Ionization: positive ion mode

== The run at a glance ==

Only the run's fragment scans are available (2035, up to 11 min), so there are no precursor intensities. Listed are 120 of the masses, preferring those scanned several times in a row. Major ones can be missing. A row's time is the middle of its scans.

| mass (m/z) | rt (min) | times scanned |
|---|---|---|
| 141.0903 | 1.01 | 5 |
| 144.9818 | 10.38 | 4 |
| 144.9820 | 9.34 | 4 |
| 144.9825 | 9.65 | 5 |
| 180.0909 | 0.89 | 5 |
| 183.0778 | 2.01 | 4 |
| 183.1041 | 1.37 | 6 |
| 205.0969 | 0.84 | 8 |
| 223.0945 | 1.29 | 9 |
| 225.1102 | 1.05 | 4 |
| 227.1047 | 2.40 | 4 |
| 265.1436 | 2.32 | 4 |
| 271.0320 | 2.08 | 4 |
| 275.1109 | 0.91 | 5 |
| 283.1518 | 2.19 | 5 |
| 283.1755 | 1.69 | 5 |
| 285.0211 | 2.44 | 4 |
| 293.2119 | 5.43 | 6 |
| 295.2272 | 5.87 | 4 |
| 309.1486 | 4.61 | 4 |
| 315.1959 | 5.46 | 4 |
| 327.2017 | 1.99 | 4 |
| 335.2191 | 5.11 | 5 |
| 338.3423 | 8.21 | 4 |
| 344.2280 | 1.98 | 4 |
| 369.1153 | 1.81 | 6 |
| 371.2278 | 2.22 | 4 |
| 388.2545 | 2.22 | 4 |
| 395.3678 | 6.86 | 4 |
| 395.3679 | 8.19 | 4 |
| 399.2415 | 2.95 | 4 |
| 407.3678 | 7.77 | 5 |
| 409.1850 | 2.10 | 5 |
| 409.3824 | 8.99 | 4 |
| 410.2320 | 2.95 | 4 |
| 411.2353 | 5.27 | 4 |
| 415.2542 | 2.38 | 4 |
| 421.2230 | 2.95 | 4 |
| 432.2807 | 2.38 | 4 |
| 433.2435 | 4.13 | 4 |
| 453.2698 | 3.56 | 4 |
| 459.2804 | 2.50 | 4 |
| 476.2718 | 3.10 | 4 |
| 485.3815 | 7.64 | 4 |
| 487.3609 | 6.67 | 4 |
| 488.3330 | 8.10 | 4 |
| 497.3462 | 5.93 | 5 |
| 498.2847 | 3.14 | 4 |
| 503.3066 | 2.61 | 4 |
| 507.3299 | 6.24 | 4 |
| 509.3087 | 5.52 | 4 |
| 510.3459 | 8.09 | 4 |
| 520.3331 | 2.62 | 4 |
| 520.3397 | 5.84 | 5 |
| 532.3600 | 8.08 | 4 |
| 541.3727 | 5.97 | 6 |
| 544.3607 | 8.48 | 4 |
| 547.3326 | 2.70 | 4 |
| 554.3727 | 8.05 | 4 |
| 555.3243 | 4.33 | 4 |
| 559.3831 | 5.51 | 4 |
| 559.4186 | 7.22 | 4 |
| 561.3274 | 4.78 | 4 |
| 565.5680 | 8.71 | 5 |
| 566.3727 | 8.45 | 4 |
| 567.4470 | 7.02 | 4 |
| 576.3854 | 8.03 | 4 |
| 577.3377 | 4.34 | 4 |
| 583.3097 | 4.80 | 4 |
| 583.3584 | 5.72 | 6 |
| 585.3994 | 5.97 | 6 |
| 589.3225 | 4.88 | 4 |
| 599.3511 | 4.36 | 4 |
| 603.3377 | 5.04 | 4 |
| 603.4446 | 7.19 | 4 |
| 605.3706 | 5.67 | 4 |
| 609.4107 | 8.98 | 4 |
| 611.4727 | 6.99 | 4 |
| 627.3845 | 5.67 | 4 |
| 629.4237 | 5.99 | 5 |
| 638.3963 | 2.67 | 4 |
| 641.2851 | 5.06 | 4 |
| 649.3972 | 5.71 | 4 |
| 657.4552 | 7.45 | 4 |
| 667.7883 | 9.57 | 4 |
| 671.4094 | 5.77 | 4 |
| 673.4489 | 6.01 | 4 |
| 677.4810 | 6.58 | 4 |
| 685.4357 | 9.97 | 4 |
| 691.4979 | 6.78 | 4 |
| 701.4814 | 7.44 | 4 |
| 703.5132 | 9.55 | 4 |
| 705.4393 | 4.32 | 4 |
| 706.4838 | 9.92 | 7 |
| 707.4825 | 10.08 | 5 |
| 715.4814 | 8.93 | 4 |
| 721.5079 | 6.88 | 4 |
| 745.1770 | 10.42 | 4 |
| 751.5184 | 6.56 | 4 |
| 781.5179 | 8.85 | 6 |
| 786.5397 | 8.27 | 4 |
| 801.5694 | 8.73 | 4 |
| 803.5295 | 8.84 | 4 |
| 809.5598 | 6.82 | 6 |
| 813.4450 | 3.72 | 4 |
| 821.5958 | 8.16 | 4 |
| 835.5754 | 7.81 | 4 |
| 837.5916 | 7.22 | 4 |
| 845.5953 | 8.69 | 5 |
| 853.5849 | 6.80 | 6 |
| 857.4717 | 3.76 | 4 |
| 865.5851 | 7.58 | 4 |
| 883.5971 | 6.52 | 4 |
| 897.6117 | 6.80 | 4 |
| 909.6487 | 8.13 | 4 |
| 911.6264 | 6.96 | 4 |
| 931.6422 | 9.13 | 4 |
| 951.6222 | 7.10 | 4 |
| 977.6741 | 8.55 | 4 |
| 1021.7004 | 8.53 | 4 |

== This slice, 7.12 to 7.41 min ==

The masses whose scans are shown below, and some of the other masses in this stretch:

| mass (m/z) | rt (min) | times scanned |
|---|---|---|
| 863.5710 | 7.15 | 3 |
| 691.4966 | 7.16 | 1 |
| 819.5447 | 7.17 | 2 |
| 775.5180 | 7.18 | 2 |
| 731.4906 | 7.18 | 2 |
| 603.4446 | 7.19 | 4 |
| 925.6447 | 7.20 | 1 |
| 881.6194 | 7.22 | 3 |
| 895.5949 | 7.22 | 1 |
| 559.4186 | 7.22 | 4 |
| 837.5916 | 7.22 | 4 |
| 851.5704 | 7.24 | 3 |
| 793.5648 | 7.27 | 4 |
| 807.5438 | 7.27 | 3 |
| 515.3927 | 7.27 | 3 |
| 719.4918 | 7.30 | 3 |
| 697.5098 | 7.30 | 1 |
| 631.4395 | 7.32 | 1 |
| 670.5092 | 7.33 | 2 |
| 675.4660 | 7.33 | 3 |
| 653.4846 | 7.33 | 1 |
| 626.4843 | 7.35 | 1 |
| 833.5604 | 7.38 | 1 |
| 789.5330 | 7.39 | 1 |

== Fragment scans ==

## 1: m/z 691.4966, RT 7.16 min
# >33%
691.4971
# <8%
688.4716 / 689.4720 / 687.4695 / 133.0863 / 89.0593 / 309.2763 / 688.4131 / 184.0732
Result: Low-mass fragments fit 89.0593 C4H9O2+.

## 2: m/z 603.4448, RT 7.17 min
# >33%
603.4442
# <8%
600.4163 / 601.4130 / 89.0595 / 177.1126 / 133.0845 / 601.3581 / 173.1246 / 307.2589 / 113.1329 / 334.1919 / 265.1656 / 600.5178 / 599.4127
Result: Ion formula probably C31H64NaO9+. This ion alone may not settle the call.

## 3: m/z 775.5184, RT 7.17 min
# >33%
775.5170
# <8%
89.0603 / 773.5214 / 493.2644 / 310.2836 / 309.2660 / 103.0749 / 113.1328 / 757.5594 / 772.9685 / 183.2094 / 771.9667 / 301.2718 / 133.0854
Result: Low-mass fragments fit 113.1328 C8H17+, 89.0603 C4H9O2+.

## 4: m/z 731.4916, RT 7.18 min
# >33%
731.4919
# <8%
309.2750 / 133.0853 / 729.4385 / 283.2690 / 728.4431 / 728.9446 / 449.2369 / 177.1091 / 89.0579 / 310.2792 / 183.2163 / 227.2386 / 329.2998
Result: No confident match or formula.

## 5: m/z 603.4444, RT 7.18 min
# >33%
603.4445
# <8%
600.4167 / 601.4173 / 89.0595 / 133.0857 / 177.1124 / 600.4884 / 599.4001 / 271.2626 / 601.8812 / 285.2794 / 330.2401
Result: Ion formula probably C31H64NaO9+. This ion alone may not settle the call.

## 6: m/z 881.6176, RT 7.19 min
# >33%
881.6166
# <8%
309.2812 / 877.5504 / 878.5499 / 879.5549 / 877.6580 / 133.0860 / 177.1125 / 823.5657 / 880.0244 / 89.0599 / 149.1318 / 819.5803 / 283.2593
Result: Low-mass fragments fit 149.1318 C11H17+, 89.0599 C4H9O2+.

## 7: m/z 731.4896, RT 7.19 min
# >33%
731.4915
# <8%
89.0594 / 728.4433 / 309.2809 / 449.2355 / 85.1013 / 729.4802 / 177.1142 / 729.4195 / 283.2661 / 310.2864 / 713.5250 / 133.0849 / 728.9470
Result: Low-mass fragments fit 89.0594 C4H9O2+, 85.1013 C6H13+.

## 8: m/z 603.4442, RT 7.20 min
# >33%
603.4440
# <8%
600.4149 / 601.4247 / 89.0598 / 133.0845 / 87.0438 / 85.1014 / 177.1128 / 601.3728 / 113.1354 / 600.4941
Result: Ion formula probably C31H64NaO9+. This ion alone may not settle the call.

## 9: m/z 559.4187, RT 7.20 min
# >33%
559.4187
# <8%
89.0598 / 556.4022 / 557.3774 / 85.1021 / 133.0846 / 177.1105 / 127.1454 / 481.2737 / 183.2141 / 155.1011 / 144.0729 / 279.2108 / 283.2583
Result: Ion formula probably C29H60NaO8+. A better scan would help confirm this.

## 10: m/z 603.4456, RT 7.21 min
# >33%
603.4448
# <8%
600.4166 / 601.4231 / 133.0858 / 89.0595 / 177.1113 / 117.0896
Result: Ion formula probably C31H64NaO9+. This ion alone may not settle the call.

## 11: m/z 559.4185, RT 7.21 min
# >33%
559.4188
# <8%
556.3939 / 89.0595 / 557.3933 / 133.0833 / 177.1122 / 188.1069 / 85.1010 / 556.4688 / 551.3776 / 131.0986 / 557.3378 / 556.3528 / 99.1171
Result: Ion formula probably C29H60NaO8+. A better scan would help confirm this.

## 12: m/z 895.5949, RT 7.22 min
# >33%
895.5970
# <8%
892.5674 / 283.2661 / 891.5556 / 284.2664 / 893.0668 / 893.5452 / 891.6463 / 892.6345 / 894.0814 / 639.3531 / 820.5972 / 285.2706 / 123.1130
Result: Ion formula probably C44H88NaO16+. This ion alone may not settle the call.

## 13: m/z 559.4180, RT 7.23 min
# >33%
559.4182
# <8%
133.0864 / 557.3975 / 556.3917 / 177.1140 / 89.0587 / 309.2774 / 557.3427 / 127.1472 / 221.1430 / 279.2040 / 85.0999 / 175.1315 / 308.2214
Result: Ion formula probably C29H60NaO8+. A better scan would help confirm this.

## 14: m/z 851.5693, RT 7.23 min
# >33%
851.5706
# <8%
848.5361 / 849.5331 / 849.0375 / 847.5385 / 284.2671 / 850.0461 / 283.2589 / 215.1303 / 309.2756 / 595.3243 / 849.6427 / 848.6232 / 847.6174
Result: Ion formula probably C42H84NaO15+. This ion alone may not settle the call.

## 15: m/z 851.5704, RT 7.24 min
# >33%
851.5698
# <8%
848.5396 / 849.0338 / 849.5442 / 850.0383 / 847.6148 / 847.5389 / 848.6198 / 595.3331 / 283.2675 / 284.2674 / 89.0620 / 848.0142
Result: Ion formula probably C42H84NaO15+. This ion alone may not settle the call.

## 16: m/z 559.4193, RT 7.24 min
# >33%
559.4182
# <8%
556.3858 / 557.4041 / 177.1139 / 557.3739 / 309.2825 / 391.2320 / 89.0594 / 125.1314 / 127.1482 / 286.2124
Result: Ion formula probably C29H60NaO8+. A better scan would help confirm this.

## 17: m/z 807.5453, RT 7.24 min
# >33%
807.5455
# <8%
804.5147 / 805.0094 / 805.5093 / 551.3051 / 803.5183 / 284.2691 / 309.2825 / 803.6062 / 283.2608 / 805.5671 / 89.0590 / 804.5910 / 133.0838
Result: Ion formula probably C40H80NaO14+. This ion alone may not settle the call.

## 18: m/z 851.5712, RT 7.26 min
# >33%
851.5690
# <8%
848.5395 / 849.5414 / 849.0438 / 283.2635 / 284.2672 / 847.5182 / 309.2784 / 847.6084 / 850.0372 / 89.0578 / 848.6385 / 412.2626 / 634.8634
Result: Ion formula probably C42H84NaO15+. This ion alone may not settle the call.

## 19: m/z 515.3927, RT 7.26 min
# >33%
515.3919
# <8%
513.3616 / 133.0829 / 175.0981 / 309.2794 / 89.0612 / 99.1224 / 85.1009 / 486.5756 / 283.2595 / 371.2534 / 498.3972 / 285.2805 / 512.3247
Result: Ion formula probably C27H56NaO7+. A better scan would help confirm this.

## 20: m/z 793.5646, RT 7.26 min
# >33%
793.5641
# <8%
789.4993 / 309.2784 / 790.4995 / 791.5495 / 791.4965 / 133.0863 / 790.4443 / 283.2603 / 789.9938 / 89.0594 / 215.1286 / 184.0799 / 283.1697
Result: Low-mass fragments fit 89.0594 C4H9O2+.

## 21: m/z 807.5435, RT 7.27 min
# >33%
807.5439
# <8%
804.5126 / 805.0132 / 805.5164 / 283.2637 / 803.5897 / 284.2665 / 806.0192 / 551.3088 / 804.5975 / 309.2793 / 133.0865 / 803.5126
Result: Ion formula probably C40H80NaO14+. This ion alone may not settle the call.

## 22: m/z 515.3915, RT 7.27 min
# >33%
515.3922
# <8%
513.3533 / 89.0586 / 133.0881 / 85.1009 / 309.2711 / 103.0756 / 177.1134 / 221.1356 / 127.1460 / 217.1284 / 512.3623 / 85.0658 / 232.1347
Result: Ion formula probably C27H56NaO7+. A better scan would help confirm this.

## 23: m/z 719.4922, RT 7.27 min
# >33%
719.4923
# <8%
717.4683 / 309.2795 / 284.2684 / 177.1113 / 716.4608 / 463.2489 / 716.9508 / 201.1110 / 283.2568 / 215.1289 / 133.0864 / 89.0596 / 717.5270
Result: Ion formula probably C36H72NaO12+.

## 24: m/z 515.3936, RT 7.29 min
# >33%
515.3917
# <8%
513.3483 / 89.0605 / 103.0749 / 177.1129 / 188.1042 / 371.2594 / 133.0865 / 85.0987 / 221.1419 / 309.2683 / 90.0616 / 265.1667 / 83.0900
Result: Ion formula probably C27H56NaO7+. A better scan would help confirm this.

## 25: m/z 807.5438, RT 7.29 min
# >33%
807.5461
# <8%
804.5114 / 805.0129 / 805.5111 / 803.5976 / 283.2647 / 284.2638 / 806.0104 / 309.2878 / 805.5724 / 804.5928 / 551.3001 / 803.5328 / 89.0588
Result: Ion formula probably C40H80NaO14+. This ion alone may not settle the call.

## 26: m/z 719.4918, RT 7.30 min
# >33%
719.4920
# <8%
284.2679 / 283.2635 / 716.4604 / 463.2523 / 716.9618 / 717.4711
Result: Ion formula probably C36H72NaO12+. A better scan would help confirm this.

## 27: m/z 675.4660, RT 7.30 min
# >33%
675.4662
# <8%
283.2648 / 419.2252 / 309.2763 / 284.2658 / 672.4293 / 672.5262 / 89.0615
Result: Ion formula probably C34H68NaO11+. A better scan would help confirm this.

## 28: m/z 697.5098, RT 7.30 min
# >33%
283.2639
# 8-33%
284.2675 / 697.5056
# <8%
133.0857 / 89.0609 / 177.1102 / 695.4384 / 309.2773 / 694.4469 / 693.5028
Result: Ion formula probably C36H73O12+. This ion alone may not settle the call. Confidence 0.81.
Fragment ions: m/z 283.2639 C18H35O2+; m/z 697.5056 C36H73O12+ (precursor)

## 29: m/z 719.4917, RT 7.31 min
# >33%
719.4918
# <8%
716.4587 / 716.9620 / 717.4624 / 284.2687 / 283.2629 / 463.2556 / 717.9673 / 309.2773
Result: Ion formula probably C36H72NaO12+.

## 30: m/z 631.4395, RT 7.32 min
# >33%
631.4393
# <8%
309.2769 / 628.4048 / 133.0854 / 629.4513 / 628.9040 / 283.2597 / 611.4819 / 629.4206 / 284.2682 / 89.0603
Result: Ion formula probably C32H64NaO10+.

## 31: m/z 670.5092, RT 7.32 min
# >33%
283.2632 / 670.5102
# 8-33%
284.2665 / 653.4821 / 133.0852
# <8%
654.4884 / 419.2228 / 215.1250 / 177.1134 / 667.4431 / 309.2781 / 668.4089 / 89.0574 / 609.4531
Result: Tentatively CCCCCCCCCCCCCCCC(=O)OCCOCCOCCOCCOCCOCCOCCOCCOCCO or a related isomer (C34H68O11, [M+NH4]+). Confidence 0.67. Likely class: Fatty Acyls.
Fragment ions: m/z 283.2632 C18H35O2+; m/z 309.2781 C20H37O2+; m/z 653.4821 C34H69O11+ (loss of NH3); m/z 670.5102 C34H72NO11+ (precursor)

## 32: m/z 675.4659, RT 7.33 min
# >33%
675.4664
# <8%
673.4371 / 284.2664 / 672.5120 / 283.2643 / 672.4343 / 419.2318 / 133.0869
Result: Comes out with scan 31, and the two masses fit one molecule, C34H68O11, as [M+NH4]+ there and [M+Na]+ here. The ion is then C34H68NaO11+.

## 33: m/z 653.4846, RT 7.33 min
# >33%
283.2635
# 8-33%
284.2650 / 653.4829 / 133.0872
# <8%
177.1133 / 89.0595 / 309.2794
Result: Comes out with scan 31, and the two masses fit one molecule, C34H68O11, as [M+NH4]+ there and [M+H]+ here. That would make the ion C34H69O11+.
Possible structures for C34H68O11 [M+H]+ (probability): 10% CCCCCCCCCCCCCCCC(=O)OCCOCCOCCOCCOCCOCCOCCOCCOCCO; 90% something else
Fragment ions: m/z 89.0595 C4H9O2+; m/z 283.2635 C18H35O2+; m/z 653.4829 C34H69O11+ (precursor)

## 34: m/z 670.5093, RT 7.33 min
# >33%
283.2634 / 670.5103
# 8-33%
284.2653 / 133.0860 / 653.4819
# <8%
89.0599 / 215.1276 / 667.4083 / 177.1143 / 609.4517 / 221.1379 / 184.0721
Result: Tentatively CCCCCCCCCCCCCCCC(=O)OCCOCCOCCOCCOCCOCCOCCOCCOCCO or a related isomer (C34H68O11, [M+NH4]+). Confidence 0.68.
Fragment ions: m/z 89.0599 C4H9O2+; m/z 215.1276 C11H19O4+; m/z 283.2634 C18H35O2+; m/z 653.4819 C34H69O11+ (loss of NH3); m/z 670.5103 C34H72NO11+ (precursor)

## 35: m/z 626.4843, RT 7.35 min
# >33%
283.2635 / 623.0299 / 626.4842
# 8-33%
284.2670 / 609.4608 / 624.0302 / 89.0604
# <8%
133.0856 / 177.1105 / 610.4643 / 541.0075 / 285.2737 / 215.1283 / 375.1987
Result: Tentatively CCCCCCCCCCCCCCCC(=O)OCCOCCOCCOCCOCCOCCOCCOCCO or a related isomer (C32H64O10, [M+NH4]+). Confidence 0.70.
Fragment ions: m/z 89.0604 C4H9O2+; m/z 283.2635 C18H35O2+; m/z 626.4842 C32H68NO10+ (precursor)

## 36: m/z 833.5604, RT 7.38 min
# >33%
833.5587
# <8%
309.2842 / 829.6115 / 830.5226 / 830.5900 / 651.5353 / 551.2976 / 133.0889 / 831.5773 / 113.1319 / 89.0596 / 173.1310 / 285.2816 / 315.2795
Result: Low-mass fragments fit 113.1319 C8H17+, 89.0596 C4H9O2+.

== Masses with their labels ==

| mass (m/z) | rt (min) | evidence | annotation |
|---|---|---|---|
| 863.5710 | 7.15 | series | likely an ethoxylated polymer, in a series 44.026 Da apart in neutral mass |
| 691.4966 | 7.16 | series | likely an ethoxylated polymer, in a series 44.026 Da apart in neutral mass |
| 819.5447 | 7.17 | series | likely an ethoxylated polymer, in a series 44.026 Da apart in neutral mass |
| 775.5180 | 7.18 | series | likely an ethoxylated polymer, in a series 44.026 Da apart in neutral mass |
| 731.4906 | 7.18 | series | likely an ethoxylated polymer, in a series 44.026 Da apart in neutral mass |
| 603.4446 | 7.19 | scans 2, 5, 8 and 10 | tentatively C31H64NaO9+, in a PEG-type series, so probably a contaminant |
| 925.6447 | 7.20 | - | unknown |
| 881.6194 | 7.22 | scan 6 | unknown |
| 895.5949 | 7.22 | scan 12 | tentatively C44H88NaO16+ |
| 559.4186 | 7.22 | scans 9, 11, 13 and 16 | tentatively C29H60NaO8+, in a PEG-type series, so probably a contaminant |
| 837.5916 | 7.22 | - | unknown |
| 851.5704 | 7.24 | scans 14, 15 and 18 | tentatively C42H84NaO15+ |
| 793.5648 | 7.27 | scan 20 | unknown |
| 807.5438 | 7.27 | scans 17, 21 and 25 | tentatively C40H80NaO14+ |
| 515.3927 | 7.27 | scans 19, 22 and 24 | tentatively C27H56NaO7+, in a PEG-type series, so probably a contaminant |
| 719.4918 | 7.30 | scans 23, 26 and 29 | tentatively C36H72NaO12+ |
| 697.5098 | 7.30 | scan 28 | tentatively C36H73O12+ |
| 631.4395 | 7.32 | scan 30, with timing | probably [M+Na]+ of the molecule that gives 626.4843 (C32H64O10), usually a lab contaminant |
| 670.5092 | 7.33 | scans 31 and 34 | tentatively CCCCCCCCCCCCCCCC(=O)OCCOCCOCCOCCOCCOCCOCCOCCOCCO or an isomer, C34H68O11 [M+NH4]+, usually a lab contaminant |
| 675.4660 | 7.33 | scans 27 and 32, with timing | probably [M+Na]+ of the molecule that gives 670.5092 (C34H68O11), usually a lab contaminant |
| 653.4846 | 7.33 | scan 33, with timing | probably [M+H]+ of the molecule that gives 670.5092 (C34H68O11), usually a lab contaminant |
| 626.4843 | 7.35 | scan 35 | tentatively CCCCCCCCCCCCCCCC(=O)OCCOCCOCCOCCOCCOCCOCCOCCO or an isomer, C32H64O10 [M+NH4]+, usually a lab contaminant |
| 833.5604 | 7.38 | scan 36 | unknown |
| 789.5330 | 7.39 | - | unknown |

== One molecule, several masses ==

- At 7.33 min, 3 masses probably come from one molecule, tentatively CCCCCCCCCCCCCCCC(=O)OCCOCCOCCOCCOCCOCCOCCOCCOCCO or an isomer (C34H68O11), usually a lab contaminant: 670.5092 [M+NH4]+, 653.4846 [M+H]+ and 675.4660 [M+Na]+.
- At 7.35 min, 2 masses probably come from one molecule, tentatively CCCCCCCCCCCCCCCC(=O)OCCOCCOCCOCCOCCOCCOCCOCCO or an isomer (C32H64O10), usually a lab contaminant: 626.4843 [M+NH4]+ and 631.4395 [M+Na]+.